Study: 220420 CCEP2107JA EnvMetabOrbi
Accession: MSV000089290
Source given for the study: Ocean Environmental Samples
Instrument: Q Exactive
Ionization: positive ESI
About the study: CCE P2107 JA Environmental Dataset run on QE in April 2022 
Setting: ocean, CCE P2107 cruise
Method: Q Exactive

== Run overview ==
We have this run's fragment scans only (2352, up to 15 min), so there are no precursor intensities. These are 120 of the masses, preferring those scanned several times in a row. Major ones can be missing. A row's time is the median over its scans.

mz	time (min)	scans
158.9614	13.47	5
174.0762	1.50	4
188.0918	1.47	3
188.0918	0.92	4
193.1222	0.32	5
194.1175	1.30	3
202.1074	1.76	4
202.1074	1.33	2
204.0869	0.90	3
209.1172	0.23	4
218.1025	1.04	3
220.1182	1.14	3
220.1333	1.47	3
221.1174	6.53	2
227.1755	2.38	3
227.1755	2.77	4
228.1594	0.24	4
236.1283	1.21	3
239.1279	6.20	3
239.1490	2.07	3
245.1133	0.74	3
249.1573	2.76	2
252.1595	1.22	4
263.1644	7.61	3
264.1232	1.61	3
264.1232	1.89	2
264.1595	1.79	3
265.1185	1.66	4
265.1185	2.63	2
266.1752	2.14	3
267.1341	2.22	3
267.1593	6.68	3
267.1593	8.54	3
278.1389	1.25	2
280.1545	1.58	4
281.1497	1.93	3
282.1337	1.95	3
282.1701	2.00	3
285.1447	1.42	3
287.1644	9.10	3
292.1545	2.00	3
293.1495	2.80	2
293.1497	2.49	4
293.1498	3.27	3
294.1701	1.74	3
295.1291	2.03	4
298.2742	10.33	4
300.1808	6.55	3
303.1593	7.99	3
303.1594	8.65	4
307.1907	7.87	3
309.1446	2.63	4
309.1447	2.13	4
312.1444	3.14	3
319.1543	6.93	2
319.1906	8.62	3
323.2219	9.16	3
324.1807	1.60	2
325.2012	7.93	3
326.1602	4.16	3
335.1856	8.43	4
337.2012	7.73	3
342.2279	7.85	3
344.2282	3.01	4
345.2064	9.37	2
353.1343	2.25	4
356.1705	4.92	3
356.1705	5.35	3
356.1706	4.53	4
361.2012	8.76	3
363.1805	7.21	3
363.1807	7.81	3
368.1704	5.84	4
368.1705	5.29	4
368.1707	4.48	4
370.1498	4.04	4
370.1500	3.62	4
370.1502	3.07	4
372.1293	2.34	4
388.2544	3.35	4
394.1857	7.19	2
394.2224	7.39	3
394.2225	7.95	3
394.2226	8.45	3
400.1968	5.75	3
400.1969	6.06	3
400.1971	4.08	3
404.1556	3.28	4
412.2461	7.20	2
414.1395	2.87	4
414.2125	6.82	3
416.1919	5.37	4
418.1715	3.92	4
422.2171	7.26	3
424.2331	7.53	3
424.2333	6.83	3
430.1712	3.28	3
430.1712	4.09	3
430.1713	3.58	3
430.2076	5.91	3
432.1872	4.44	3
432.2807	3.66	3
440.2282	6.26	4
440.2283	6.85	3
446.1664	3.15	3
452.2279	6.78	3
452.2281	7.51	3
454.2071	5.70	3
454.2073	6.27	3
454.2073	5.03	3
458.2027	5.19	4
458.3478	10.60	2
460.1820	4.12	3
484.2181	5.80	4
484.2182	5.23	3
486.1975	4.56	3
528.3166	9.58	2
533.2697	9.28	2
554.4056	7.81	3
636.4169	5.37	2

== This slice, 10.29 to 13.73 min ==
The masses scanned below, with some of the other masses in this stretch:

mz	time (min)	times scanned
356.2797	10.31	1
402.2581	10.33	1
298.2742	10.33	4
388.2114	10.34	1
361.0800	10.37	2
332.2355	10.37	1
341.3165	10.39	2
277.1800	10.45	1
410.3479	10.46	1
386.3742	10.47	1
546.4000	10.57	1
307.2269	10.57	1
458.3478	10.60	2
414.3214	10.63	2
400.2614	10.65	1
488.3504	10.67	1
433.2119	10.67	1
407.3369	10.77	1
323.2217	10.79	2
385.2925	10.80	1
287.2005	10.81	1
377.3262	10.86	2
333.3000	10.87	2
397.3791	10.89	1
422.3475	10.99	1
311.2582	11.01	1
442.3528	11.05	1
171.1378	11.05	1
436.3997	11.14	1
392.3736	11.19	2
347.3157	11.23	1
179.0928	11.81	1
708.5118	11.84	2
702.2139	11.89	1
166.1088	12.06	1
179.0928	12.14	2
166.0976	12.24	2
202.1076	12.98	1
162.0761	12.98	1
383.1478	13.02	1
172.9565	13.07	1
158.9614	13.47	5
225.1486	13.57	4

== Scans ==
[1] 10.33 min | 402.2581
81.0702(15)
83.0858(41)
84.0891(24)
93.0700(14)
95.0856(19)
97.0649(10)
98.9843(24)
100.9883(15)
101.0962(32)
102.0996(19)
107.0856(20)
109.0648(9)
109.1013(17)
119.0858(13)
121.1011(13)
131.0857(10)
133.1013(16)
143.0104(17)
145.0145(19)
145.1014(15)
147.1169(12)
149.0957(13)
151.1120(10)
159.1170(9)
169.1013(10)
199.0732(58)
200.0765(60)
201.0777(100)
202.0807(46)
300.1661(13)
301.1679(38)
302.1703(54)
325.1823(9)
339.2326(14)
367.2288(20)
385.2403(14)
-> Low-mass fragments fit 109.1013 C8H13+, 107.0856 C8H11+, 101.0962 C6H13O+, 95.0856 C7H11+, 83.0858 C6H11+. No formula scored well. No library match.

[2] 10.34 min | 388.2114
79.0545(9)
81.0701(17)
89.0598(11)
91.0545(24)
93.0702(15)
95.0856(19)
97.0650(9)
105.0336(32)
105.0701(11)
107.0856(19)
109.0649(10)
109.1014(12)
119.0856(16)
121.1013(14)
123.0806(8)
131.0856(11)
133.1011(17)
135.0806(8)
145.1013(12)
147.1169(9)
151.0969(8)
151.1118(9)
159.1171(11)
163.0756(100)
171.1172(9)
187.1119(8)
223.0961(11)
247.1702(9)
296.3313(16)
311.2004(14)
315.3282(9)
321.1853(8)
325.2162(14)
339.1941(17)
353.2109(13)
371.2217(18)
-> Likely formula C22H26O5 ([M+NH4]+, ion C22H30NO5+). This scan alone may not settle the call. Estimated probability 0.77.

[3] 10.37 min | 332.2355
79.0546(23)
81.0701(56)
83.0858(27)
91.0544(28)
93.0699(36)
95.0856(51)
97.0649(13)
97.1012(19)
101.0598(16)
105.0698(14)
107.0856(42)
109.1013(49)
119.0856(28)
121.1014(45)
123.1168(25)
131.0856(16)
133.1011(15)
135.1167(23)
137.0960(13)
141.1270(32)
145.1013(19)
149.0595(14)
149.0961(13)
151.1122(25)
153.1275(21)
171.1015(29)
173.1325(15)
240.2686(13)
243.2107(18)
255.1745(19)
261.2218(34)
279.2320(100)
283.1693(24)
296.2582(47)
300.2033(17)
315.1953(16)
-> Neutral losses: HCl to 296.2582. Low-mass fragments fit 109.1013 C8H13+, 107.0856 C8H11+, 95.0856 C7H11+, 93.0699 C7H9+, 81.0701 C6H9+. No formula scored well. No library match.

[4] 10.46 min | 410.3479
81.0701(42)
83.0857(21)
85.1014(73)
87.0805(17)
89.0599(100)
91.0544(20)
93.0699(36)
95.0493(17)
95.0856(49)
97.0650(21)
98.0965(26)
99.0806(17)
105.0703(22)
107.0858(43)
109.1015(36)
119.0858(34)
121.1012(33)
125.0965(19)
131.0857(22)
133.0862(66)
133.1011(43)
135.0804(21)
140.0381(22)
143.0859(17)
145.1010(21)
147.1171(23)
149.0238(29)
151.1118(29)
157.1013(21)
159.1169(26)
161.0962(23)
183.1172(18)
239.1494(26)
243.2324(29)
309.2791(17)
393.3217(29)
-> Ion formula C21H48NO6+; adduct and structure open. Estimated probability 1.00.

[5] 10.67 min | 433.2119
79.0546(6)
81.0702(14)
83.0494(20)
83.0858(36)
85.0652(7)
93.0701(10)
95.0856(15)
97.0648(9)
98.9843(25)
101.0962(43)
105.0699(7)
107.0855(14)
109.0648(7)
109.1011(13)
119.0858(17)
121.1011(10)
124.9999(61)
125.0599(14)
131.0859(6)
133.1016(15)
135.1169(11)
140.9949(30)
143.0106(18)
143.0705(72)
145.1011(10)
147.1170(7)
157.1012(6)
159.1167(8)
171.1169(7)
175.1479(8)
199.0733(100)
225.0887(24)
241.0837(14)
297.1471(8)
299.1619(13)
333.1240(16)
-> Low-mass fragments fit 143.0705 C7H11O3+, 119.0858 C9H11+, 101.0962 C6H13O+, 83.0858 C6H11+, 83.0494 C5H7O+. No formula scored well. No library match.

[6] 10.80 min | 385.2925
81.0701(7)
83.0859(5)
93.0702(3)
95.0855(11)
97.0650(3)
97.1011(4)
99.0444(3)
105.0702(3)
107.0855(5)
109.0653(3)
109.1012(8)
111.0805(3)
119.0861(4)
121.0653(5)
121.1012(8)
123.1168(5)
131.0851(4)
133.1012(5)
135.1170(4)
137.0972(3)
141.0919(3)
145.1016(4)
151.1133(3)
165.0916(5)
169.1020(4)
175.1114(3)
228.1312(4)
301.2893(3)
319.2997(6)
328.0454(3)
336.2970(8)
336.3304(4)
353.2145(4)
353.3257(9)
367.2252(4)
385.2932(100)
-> [M+Na]+ of C20H42O5; a weak lead is 3,6,9,12-Tetraoxatetracosan-1-ol, CCCCCCCCCCCCOCCOCCOCCOCCO or something close to it. Another ion of the same compound would help confirm this. Estimated probability 0.61.

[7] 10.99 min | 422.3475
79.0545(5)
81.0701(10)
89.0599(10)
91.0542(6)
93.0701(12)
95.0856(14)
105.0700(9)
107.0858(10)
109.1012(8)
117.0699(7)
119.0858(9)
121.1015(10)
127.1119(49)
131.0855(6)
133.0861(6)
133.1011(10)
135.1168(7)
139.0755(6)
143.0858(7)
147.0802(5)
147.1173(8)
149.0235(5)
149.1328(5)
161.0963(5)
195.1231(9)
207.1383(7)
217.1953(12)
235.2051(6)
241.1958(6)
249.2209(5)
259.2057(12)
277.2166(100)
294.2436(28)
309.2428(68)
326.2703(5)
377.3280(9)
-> Best ion formula, uncertain: C22H48NO6+. The call may need more than this one scan. Estimated probability 0.53.
Chance of each structure for C22H44O6 [M+NH4]+:
2-[2-[2-(2-ethoxyethoxy)ethoxy]ethoxy]ethyl dodecanoate, CCCCCCCCCCCC(=O)OCCOCCOCCOCCOCC, p=0.25
not listed, p=0.75

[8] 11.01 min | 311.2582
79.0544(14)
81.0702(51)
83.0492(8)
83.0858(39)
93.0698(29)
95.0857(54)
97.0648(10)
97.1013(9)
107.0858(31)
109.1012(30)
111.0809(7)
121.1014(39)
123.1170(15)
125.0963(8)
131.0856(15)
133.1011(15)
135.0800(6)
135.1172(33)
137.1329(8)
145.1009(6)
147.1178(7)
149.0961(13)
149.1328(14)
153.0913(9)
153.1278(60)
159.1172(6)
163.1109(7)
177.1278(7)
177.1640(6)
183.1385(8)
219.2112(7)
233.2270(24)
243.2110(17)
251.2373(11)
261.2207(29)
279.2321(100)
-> Neutral losses: CH4O to 279.2321, C2H4O2 to 251.2373. Assigned ions: 279.2321 C18H31O2+, 153.1278 C10H17O+, 135.1172 C10H15+, 95.0857 C7H11+, 83.0858 C6H11+, 81.0702 C6H9+. Probably FA 18:2;O methyl ester, C19H34O3, as [M+H]+. Estimated probability 0.79.

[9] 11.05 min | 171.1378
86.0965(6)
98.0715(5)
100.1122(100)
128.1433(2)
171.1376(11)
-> Best ion formula, uncertain: C10H19O2+. The call may need more than this one scan. Some main peaks are unassigned, so the spectrum may be mixed.

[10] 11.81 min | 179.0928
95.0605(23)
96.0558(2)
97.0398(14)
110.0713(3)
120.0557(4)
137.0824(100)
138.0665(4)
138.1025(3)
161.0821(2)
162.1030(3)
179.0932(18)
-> Ion formula C8H11N4O+; adduct and structure open. Estimated probability 0.96.

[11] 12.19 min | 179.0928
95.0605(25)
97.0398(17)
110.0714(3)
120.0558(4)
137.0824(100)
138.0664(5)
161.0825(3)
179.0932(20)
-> Ion formula C8H11N4O+; adduct and structure open. Estimated probability 0.96.

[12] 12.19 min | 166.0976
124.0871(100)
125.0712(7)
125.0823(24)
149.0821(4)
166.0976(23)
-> Peaks explained: 125.0712 C6H9N2O+, 124.0871 C6H10N3+. Likely formula C8H11N3O ([M+H]+, ion C8H12N3O+). Estimated probability 0.99. Likely class: Organonitrogen compounds.
Chance of each structure for C8H11N3O [M+H]+:
N-(2,5-dimethylpyrimidin-4-yl)acetamide, CC(=O)Nc1nc(C)ncc1C (in silico), p=0.08
N-(2,6-dimethylpyrimidin-4-yl)acetamide, CC(=O)Nc1cc(C)nc(C)n1 (in silico), p=0.06
N-(4,6-dimethylpyrimidin-2-yl)acetamide, CC(=O)Nc1nc(C)cc(C)n1, p=0.06
not listed, p=0.80

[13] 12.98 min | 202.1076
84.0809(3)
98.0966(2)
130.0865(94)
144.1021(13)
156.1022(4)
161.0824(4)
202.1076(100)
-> Assigned product ions: 156.1022 C8H14NO2+, 144.1021 C7H14NO2+, 130.0865 C6H12NO2+. Ion formula C9H16NO4+; adduct and structure open. Estimated probability 1.00. Likely class: Carboxylic acids and derivatives.

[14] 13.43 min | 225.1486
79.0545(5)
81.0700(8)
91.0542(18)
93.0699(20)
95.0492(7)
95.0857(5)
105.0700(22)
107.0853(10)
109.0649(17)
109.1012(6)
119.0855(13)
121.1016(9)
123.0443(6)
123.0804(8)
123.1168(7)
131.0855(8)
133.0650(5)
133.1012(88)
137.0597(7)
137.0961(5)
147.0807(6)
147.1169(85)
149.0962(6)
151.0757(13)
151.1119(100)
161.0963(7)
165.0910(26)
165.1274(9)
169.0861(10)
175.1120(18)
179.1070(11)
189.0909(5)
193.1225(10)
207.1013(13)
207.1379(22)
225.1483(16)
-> Likely formula C13H20O3 ([M+H]+, ion C13H21O3+). Estimated probability 0.96.
Chance of each structure for C13H20O3 [M+H]+:
Methyl jasmonate, CCC=CCC1C(=O)CCC1CC(=O)OC, p=0.22
not listed, p=0.78

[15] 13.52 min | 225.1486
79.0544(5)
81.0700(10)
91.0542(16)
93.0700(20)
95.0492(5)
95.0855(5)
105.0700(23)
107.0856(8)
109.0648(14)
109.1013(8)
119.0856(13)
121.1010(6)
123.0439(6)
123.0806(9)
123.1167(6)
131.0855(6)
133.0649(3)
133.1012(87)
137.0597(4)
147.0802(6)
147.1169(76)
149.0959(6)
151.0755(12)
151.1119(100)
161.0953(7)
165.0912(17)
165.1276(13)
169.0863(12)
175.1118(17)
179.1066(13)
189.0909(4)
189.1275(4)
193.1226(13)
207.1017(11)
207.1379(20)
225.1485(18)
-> Fragments: 151.1119 C10H15O+, 147.1169 C11H15+. Likely formula C13H20O3 ([M+H]+, ion C13H21O3+). Estimated probability 0.96.
Chance of each structure for C13H20O3 [M+H]+:
Methyl jasmonate, CCC=CCC1C(=O)CCC1CC(=O)OC, p=0.22
not listed, p=0.78

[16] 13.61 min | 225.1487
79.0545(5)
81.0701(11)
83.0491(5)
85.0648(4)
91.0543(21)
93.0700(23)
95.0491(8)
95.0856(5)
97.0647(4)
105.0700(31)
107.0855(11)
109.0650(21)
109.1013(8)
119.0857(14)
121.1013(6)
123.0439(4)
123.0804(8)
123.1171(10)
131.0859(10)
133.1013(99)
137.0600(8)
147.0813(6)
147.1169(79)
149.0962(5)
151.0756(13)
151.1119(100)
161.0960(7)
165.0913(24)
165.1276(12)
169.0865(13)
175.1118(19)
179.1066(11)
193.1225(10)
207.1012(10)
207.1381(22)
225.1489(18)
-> Likely formula C13H20O3 ([M+H]+, ion C13H21O3+). Estimated probability 0.96.
Chance of each structure for C13H20O3 [M+H]+:
Methyl jasmonate, CCC=CCC1C(=O)CCC1CC(=O)OC, p=0.22
not listed, p=0.78

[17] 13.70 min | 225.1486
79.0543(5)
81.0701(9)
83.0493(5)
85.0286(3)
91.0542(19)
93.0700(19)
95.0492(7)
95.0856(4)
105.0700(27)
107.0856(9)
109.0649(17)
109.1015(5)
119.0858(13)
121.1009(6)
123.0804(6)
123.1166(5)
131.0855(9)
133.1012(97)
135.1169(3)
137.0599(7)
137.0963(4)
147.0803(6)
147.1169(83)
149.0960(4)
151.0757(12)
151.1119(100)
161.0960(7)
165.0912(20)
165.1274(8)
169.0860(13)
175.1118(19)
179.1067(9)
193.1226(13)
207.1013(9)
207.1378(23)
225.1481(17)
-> Peaks explained: 151.1119 C10H15O+, 147.1169 C11H15+. Likely formula C13H20O3 ([M+H]+, ion C13H21O3+). Estimated probability 0.96.
Chance of each structure for C13H20O3 [M+H]+:
Methyl jasmonate, CCC=CCC1C(=O)CCC1CC(=O)OC, p=0.22
not listed, p=0.78

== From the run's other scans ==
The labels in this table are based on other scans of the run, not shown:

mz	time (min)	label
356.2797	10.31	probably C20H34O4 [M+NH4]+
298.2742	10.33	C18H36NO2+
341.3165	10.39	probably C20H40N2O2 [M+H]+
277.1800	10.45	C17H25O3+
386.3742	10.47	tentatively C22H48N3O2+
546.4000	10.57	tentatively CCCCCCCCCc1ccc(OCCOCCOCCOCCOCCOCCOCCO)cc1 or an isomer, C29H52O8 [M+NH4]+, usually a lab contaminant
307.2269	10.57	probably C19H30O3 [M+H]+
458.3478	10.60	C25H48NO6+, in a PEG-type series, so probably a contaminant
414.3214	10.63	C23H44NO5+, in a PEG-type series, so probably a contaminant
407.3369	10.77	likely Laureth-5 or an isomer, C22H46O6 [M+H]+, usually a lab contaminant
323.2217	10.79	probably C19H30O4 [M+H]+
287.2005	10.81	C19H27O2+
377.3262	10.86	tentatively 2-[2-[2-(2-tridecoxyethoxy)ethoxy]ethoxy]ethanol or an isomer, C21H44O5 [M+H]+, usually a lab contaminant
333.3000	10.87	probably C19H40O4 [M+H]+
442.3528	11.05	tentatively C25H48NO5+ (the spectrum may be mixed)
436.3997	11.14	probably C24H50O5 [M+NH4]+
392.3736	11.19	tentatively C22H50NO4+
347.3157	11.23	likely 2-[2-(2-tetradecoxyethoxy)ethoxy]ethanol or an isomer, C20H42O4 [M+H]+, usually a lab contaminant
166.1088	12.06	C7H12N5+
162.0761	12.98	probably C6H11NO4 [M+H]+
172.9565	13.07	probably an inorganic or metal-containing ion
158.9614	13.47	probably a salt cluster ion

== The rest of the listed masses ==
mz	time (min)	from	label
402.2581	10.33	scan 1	no label
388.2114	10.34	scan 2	probably C22H26O5 [M+NH4]+
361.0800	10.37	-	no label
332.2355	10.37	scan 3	no label
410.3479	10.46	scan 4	C21H48NO6+
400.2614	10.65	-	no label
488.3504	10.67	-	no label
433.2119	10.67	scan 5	no label
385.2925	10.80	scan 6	tentatively 3,6,9,12-Tetraoxatetracosan-1-ol or an isomer, C20H42O5 [M+Na]+, usually a lab contaminant
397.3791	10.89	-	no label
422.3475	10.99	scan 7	tentatively C22H48NO6+
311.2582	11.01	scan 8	likely FA 18:2;O methyl ester, C19H34O3 [M+H]+
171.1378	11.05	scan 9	tentatively C10H19O2+ (the spectrum may be mixed)
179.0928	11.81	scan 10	C8H11N4O+
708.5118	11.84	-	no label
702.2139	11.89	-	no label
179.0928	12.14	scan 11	C8H11N4O+
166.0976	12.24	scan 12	probably C8H11N3O [M+H]+
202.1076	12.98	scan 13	C9H16NO4+
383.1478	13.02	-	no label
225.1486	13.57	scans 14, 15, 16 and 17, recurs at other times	probably C13H20O3 [M+H]+ (perhaps background, or a peak's tail)